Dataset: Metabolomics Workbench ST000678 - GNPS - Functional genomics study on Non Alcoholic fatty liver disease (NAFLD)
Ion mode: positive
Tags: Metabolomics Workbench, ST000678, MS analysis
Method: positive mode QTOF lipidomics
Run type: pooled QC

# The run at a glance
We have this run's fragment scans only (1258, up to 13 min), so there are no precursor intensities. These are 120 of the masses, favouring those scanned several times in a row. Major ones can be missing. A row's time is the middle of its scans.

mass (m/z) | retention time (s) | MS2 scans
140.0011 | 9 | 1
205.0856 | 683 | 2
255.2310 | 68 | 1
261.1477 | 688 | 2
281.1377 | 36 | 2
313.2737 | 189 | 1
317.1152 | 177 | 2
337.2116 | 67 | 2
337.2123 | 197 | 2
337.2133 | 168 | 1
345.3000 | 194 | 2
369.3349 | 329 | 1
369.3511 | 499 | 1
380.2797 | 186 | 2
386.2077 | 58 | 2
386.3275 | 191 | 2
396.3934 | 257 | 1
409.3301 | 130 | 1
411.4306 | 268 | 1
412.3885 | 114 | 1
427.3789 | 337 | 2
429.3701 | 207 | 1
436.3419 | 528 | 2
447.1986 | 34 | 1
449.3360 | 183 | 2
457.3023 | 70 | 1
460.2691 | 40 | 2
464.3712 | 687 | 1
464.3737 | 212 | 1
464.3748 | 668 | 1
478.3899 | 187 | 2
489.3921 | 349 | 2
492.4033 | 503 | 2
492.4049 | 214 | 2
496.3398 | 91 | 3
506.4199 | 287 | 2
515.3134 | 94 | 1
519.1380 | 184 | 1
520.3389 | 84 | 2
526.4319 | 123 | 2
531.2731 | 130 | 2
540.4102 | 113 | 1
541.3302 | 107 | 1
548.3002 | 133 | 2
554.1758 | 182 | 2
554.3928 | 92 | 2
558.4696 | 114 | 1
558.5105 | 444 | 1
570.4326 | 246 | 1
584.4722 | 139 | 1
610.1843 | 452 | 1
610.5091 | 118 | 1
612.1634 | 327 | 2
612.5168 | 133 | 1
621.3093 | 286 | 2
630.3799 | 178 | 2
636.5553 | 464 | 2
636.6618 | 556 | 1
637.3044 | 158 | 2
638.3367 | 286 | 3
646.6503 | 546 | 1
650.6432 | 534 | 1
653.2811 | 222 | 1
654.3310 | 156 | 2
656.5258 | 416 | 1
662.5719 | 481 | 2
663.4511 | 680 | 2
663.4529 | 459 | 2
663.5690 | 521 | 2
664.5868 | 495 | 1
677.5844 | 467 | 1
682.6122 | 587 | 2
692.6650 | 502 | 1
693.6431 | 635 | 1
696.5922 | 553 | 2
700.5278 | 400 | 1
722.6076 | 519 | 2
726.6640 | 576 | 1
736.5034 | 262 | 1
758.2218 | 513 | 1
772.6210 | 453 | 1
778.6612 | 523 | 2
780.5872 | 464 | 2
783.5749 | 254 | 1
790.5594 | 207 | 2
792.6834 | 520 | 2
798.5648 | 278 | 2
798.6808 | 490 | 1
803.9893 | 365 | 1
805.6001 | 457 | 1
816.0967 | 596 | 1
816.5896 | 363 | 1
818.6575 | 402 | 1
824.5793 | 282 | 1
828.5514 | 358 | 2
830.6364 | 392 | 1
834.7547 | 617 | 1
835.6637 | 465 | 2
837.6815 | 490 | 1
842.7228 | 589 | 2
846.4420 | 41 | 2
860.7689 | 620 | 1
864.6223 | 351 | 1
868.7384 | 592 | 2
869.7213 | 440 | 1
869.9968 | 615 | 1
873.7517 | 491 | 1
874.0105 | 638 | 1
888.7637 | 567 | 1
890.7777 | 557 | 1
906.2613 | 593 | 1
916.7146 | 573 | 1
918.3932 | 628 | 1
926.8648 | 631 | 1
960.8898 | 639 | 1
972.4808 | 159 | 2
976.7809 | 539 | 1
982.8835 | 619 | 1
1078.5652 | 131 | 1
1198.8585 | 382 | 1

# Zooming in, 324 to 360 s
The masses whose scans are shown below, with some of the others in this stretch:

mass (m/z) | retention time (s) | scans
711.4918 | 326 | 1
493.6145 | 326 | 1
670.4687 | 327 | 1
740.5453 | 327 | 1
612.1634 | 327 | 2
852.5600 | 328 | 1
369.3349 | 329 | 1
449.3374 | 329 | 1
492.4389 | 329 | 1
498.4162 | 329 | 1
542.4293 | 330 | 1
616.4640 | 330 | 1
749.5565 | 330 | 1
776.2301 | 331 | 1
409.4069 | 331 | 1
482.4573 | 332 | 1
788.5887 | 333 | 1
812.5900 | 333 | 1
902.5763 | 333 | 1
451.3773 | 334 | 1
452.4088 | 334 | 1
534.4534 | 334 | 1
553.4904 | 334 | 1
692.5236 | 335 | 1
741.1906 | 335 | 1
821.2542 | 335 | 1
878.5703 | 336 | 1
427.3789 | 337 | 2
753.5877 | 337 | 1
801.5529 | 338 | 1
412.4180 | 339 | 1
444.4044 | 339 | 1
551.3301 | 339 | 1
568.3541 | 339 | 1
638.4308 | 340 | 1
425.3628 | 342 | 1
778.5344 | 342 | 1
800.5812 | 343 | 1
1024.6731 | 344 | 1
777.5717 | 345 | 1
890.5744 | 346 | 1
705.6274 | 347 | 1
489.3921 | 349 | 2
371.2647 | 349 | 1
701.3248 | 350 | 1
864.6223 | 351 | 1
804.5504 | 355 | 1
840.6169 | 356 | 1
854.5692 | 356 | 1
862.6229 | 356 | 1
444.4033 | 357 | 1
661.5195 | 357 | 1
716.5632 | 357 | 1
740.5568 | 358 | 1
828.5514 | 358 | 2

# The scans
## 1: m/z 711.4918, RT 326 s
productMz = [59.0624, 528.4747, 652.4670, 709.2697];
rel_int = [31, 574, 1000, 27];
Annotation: Best ion formula, uncertain: C42H67N2O7+. This ion alone may not settle the call. Estimated probability 0.73.
Fragment ions:
m/z 652.4670 C41H64O6+•

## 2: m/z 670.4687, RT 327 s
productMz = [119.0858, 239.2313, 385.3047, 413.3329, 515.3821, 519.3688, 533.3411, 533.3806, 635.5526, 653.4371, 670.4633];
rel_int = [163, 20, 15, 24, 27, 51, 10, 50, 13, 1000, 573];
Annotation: C40H64NO7+; most likely C40H60O7 as [M+NH4]+. No structure assigned. Estimated probability 0.79.
Fragment ions:
m/z 119.0858 C9H11+
m/z 519.3688 C31H51O6+
m/z 533.3806 C32H53O6+
m/z 653.4371 C40H61O7+ (loss of NH3)
m/z 670.4633 C40H64NO7+ (precursor)

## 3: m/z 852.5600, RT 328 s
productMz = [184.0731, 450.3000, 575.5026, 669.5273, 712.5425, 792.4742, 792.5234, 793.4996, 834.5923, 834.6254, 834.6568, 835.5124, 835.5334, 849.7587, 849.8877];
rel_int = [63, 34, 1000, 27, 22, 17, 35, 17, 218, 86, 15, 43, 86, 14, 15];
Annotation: [M+NH4]+ of PI 34:2, C43H79O13P (rule-based lipid annotation).
Fragment ions:
m/z 575.5026 C37H67O4+
m/z 835.5334 C43H80O13P+ (loss of NH3)

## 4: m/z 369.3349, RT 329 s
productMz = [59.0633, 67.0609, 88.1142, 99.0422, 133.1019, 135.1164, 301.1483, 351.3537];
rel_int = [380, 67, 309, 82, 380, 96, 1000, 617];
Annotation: By mass alone: 135.1164 C10H15+, 133.1019 C10H13+. No confident formula. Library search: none.

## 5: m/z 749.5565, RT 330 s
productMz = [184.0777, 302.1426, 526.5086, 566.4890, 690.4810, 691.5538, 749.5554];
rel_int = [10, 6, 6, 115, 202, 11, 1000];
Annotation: C41H79N2NaO6P+; most likely C41H79N2O6P as [M+Na]+. No structure assigned. Estimated probability 0.99. Likely class: Sphingolipids.
Fragment ions:
m/z 690.4810 C38H70NNaO6P+ (loss of C3H9N)
m/z 749.5554 C41H79N2NaO6P+ (precursor)

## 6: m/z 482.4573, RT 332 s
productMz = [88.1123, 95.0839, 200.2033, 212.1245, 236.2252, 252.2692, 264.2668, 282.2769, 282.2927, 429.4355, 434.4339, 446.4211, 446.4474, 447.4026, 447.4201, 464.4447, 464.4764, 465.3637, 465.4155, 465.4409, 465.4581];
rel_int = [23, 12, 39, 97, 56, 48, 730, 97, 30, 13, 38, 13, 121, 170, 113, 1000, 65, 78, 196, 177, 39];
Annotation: Level 3: Cer 18:1;O2/12:0 | C30H59NO3 | [M+H]+.
Fragment ions:
m/z 252.2692 C17H34N+
m/z 447.4201 C30H55O2+ (loss of H2O + NH3)
m/z 464.4447 C30H58NO2+ (loss of H2O)

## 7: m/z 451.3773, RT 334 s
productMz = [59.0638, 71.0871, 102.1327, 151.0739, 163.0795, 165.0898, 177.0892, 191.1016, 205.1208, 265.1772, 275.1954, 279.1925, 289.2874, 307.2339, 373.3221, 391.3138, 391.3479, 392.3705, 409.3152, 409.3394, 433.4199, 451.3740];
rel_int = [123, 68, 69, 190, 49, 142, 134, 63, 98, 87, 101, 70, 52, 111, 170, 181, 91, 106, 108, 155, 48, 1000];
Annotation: No confident formula. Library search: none.

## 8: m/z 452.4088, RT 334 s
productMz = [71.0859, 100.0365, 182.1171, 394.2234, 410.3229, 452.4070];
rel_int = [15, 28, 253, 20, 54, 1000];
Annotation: C28H54NO3+; most likely C28H53NO3 as [M+H]+. No structure assigned. This scan alone may not settle the call. Estimated probability 0.73.
Chance of each structure for C28H53NO3 [M+H]+:
CCCCCCCCCCCCCCCCCCOC(=O)CCC(=O)NC1CCCCC1 (in silico): 0.15
other: 0.85
Fragment ions:
m/z 71.0859 C5H11+
m/z 182.1171 C10H16NO2+
m/z 452.4070 C28H54NO3+ (precursor)

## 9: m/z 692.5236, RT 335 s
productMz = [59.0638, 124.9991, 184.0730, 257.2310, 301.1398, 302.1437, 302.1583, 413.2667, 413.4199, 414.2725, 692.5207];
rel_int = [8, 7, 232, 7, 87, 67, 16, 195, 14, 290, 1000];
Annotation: Lipid: PC 29:0 (C37H74NO8P, [M+H]+).
Fragment ions:
m/z 184.0730 C5H15NO4P+
m/z 301.1398 C11H26O7P+
m/z 413.2667 C19H42O7P+
m/z 692.5207 C37H75NO8P+ (precursor)

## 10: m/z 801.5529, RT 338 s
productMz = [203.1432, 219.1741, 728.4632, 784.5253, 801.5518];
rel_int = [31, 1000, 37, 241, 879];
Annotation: Tentatively Irganox 3114, CC(C)(C)c1cc(Cn2c(=O)n(Cc3cc(C(C)(C)C)c(O)c(C(C)(C)C)c3)c(=O)n(Cc3cc(C(C)(C)C)c(O)c(C(C)(C)C)c3)c2=O)cc(C(C)(C)C)c1O (C48H69N3O6, [M+NH4]+). Estimated probability 0.65.
Chance of each structure for C48H69N3O6 [M+NH4]+:
Irganox 3114, CC(C)(C)c1cc(Cn2c(=O)n(Cc3cc(C(C)(C)C)c(O)c(C(C)(C)C)c3)c(=O)n(Cc3cc(C(C)(C)C)c(O)c(C(C)(C)C)c3)c2=O)cc(C(C)(C)C)c1O: 0.65
other: 0.35
Fragment ions:
m/z 219.1741 C15H23O+
m/z 784.5253 C48H70N3O6+ (loss of NH3)
m/z 801.5518 C48H73N4O6+ (precursor)

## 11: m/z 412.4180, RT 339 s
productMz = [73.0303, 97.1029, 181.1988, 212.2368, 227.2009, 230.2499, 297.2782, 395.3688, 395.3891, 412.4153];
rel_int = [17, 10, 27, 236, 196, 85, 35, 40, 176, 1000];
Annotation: C26H54NO2+; most likely C26H53NO2 as [M+H]+. No structure assigned. Estimated probability 0.95.
Chance of each structure for C26H53NO2 [M+H]+:
CCCCCCCCCCCCNCCOC(=O)CCCCCCCCCCC (in silico): 0.14
other: 0.86
Fragment ions:
m/z 212.2368 C14H30N+
m/z 227.2009 C14H27O2+
m/z 297.2782 C19H37O2+
m/z 395.3891 C26H51O2+ (loss of NH3)
m/z 412.4153 C26H54NO2+ (precursor)

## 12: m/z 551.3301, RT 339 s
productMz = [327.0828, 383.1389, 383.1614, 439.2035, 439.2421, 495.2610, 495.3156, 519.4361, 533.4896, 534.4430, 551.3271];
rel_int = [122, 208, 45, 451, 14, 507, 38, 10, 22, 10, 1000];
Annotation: Best ion formula, uncertain: C34H48O4P+. This ion alone may not settle the call. Estimated probability 0.73.
Fragment ions:
m/z 383.1389 C22H24O4P+
m/z 439.2035 C26H32O4P+
m/z 551.3271 C34H48O4P+ (precursor)

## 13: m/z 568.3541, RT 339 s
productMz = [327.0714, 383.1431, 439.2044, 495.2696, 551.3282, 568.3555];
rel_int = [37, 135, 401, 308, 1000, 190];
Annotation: C34H51NO4P+; most likely C34H47O4P as [M+NH4]+. No structure assigned. Estimated probability 0.90.
Chance of each structure for C34H47O4P [M+NH4]+:
bis(2,4-ditert-butylphenyl) phenyl phosphate, CC(C)(C)c1ccc(OP(=O)(Oc2ccccc2)Oc2ccc(C(C)(C)C)cc2C(C)(C)C)c(C(C)(C)C)c1: 0.22
CC(C)(C)c1ccc(OP(=O)(Oc2ccc(C(C)(C)C)cc2)Oc2ccc(C(C)(C)C)cc2C(C)(C)C)cc1 (in silico): 0.12
other: 0.66
Fragment ions:
m/z 439.2044 C26H32O4P+
m/z 551.3282 C34H48O4P+ (loss of NH3)
m/z 568.3555 C34H51NO4P+ (precursor)

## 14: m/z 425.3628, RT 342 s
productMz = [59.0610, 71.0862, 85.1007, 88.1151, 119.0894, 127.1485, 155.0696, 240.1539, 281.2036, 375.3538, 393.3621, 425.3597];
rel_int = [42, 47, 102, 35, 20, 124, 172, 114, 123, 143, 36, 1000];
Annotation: Tentatively DINCH, CC(C)CCCCCCOC(=O)C1CCCCC1C(=O)OCCCCCCC(C)C (C26H48O4, [M+H]+).

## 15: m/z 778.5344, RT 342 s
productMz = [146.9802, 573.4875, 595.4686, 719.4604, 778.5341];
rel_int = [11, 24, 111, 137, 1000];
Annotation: Best ion formula, uncertain: C42H78NNaO8P+. Estimated probability 0.51.
Fragment ions:
m/z 719.4604 C39H69NaO8P+ (loss of C3H9N)
m/z 778.5341 C42H78NNaO8P+ (precursor)

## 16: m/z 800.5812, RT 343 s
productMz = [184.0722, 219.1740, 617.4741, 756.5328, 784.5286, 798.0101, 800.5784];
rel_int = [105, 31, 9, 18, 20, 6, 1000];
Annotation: Probably PC 36:3;O, C44H82NO9P, as [M+H]+. Estimated probability 0.72.
Fragment ions:
m/z 184.0722 C5H15NO4P+
m/z 219.1740 C15H23O+
m/z 617.4741 C38H65O6+
m/z 756.5328 C42H77O9P+•
m/z 800.5784 C44H83NO9P+ (precursor)

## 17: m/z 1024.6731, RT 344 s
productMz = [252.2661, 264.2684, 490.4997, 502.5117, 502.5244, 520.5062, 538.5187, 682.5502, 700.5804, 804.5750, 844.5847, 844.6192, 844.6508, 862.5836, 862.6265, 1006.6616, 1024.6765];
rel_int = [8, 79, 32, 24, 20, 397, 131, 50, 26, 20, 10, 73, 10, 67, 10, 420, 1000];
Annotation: C52H98NO18+; most likely C52H97NO18 as [M+H]+. No structure assigned. Estimated probability 0.98.
Chance of each structure for C52H97NO18 [M+H]+:
CCCCCCCCCCCCCC=CC(O)C(COC1OC(CO)C(OC2OC(CO)C(OC3OC(CO)C(O)C(O)C3O)C(O)C2O)C(O)C1O)NC(=O)CCCCCCCCCCCCCCC: 0.27
iGb3Cer d18:1/16:0, CCCCCCCCCCCCCC=CC(O)C(COC1OC(CO)C(OC2OC(CO)C(O)C(OC3OC(CO)C(O)C(O)C3O)C2O)C(O)C1O)NC(=O)CCCCCCCCCCCCCCC: 0.07
CCCCCCCCCCCCCC=CC(O)C(COC1OC(COC2OC(COC3OC(CO)C(O)C(O)C3O)C(O)C(O)C2O)C(O)C(O)C1O)NC(=O)CCCCCCCCCCCCCCC: 0.04
other: 0.62
Fragment ions:
m/z 264.2684 C18H34N+
m/z 490.4997 C33H64NO+
m/z 844.6192 C46H86NO12+
m/z 862.5836 C45H84NO14+
m/z 1006.6616 C52H96NO17+ (loss of H2O)
m/z 1024.6765 C52H98NO18+ (precursor)

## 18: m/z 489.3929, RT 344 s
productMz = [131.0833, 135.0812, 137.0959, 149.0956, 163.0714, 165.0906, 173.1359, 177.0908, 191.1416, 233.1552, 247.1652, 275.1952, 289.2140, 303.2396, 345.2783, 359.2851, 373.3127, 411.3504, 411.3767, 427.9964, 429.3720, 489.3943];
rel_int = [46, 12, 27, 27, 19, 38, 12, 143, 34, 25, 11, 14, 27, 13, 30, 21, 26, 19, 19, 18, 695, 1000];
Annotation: Composition C31H53O4+; not identified further. Estimated probability 0.98.
Fragment ions:
m/z 165.0906 C10H13O2+
m/z 177.0908 C11H13O2+
m/z 345.2783 C23H37O2+
m/z 429.3720 C29H49O2+ (loss of C2H4O2)
m/z 489.3943 C31H53O4+ (precursor)

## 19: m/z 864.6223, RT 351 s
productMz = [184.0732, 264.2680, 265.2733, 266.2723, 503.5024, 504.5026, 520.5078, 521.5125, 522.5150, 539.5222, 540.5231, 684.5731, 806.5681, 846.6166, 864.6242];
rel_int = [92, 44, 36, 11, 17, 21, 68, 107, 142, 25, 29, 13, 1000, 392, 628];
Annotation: Best ion formula, uncertain: C46H88NO13+. The selected precursor is its M+2 isotope peak.

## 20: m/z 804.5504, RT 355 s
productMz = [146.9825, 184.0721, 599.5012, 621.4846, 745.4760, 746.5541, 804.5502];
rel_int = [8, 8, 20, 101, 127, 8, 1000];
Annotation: C44H80NNaO8P+; most likely C44H80NO8P as [M+Na]+. No structure assigned. Estimated probability 0.74.
Fragment ions:
m/z 146.9825 C2H5NaO4P+
m/z 745.4760 C41H71NaO8P+ (loss of C3H9N)
m/z 804.5502 C44H80NNaO8P+ (precursor)

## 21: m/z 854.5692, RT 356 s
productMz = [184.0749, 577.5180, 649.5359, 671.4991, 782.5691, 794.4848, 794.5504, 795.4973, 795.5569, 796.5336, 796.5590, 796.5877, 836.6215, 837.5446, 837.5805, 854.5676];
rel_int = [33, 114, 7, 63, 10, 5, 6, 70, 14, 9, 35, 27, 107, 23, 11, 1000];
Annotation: A weak lead: PC 40:7, C48H82NO8P, [M+Na]+. This ion alone may not settle the call. Estimated probability 0.59.
Fragment ions:
m/z 184.0749 C12H10NO+
m/z 795.4973 C45H73NaO8P+ (loss of C3H9N)
m/z 837.5446 C48H79NaO8P+ (loss of NH3)
m/z 854.5676 C48H82NNaO8P+ (precursor)

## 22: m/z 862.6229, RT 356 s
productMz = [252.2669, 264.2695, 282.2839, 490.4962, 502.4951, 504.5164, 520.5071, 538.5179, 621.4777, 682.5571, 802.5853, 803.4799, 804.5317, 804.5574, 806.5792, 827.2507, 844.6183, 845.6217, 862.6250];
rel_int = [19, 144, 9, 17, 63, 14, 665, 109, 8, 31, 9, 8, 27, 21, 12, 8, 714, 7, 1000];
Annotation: Hex2Cer 18:1;O2/16:0, C46H87NO13, [M+H]+ (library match).
Fragment ions:
m/z 252.2669 C17H34N+
m/z 264.2695 C18H34N+
m/z 502.4951 C34H64NO+
m/z 504.5164 C34H66NO+
m/z 520.5071 C34H66NO2+
m/z 538.5179 C34H68NO3+
m/z 682.5571 C40H76NO7+
m/z 844.6183 C46H86NO12+ (loss of H2O)
m/z 862.6250 C46H88NO13+ (precursor)

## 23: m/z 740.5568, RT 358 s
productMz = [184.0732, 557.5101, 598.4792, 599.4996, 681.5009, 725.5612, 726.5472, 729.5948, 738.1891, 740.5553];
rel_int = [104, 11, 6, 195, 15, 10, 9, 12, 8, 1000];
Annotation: Lipid: PC O-34:4 (C42H78NO7P, [M+H]+).
Fragment ions:
m/z 184.0732 C5H15NO4P+
m/z 557.5101 C41H65+
m/z 599.4996 C39H67O4+
m/z 726.5472 C41H77NO7P+ (loss of CH2)
m/z 740.5553 C42H79NO7P+ (precursor)

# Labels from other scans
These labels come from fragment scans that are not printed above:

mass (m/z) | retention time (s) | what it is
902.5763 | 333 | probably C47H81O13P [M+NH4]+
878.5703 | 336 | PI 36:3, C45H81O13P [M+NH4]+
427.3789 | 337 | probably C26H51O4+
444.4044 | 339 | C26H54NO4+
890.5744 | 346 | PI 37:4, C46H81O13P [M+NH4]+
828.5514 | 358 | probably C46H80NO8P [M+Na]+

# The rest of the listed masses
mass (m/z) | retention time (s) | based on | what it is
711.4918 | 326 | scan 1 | tentatively C42H67N2O7+
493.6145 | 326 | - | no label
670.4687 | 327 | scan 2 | probably C40H60O7 [M+NH4]+
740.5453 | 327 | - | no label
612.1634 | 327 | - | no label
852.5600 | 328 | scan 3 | PI 34:2, C43H79O13P [M+NH4]+
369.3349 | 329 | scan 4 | no label
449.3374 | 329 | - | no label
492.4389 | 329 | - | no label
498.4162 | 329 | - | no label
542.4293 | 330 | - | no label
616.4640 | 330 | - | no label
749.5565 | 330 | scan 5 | probably C41H79N2O6P [M+Na]+
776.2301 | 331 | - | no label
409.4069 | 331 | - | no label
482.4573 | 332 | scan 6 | Cer 18:1;O2/12:0, C30H59NO3 [M+H]+
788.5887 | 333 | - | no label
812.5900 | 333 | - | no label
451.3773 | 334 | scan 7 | no label
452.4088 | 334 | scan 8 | probably C28H53NO3 [M+H]+
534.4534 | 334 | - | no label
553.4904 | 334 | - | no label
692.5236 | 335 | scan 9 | PC 29:0, C37H74NO8P [M+H]+
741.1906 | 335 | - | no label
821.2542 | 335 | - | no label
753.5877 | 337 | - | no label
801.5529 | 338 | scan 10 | tentatively Irganox 3114, C48H69N3O6 [M+NH4]+, usually a lab contaminant
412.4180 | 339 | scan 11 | probably C26H53NO2 [M+H]+
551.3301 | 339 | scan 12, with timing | probably [M+H]+ of the molecule that gives 568.3541 (C34H47O4P)
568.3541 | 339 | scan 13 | probably C34H47O4P [M+NH4]+
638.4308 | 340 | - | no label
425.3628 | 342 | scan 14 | tentatively DINCH, C26H48O4 [M+H]+, usually a lab contaminant
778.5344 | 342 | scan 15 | tentatively C42H78NNaO8P+
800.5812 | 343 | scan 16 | likely PC 36:3;O, C44H82NO9P [M+H]+
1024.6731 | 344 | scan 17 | probably C52H97NO18 [M+H]+
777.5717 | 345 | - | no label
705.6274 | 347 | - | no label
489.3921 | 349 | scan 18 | C31H53O4+
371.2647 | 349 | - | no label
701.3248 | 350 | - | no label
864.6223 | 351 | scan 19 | perhaps an isotope peak of C46H88NO13+
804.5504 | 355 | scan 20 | probably C44H80NO8P [M+Na]+
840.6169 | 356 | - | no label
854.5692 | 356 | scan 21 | tentatively PC 40:7, C48H82NO8P [M+Na]+
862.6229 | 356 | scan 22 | putatively Hex2Cer 18:1;O2/16:0, C46H87NO13 [M+H]+
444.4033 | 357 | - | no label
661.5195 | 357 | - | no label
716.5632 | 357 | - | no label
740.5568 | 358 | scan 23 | PC O-34:4, C42H78NO7P [M+H]+

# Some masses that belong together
- At 339 s, 2 masses probably come from one molecule, C34H47O4P: 568.3541 [M+NH4]+ and 551.3301 [M+H]+.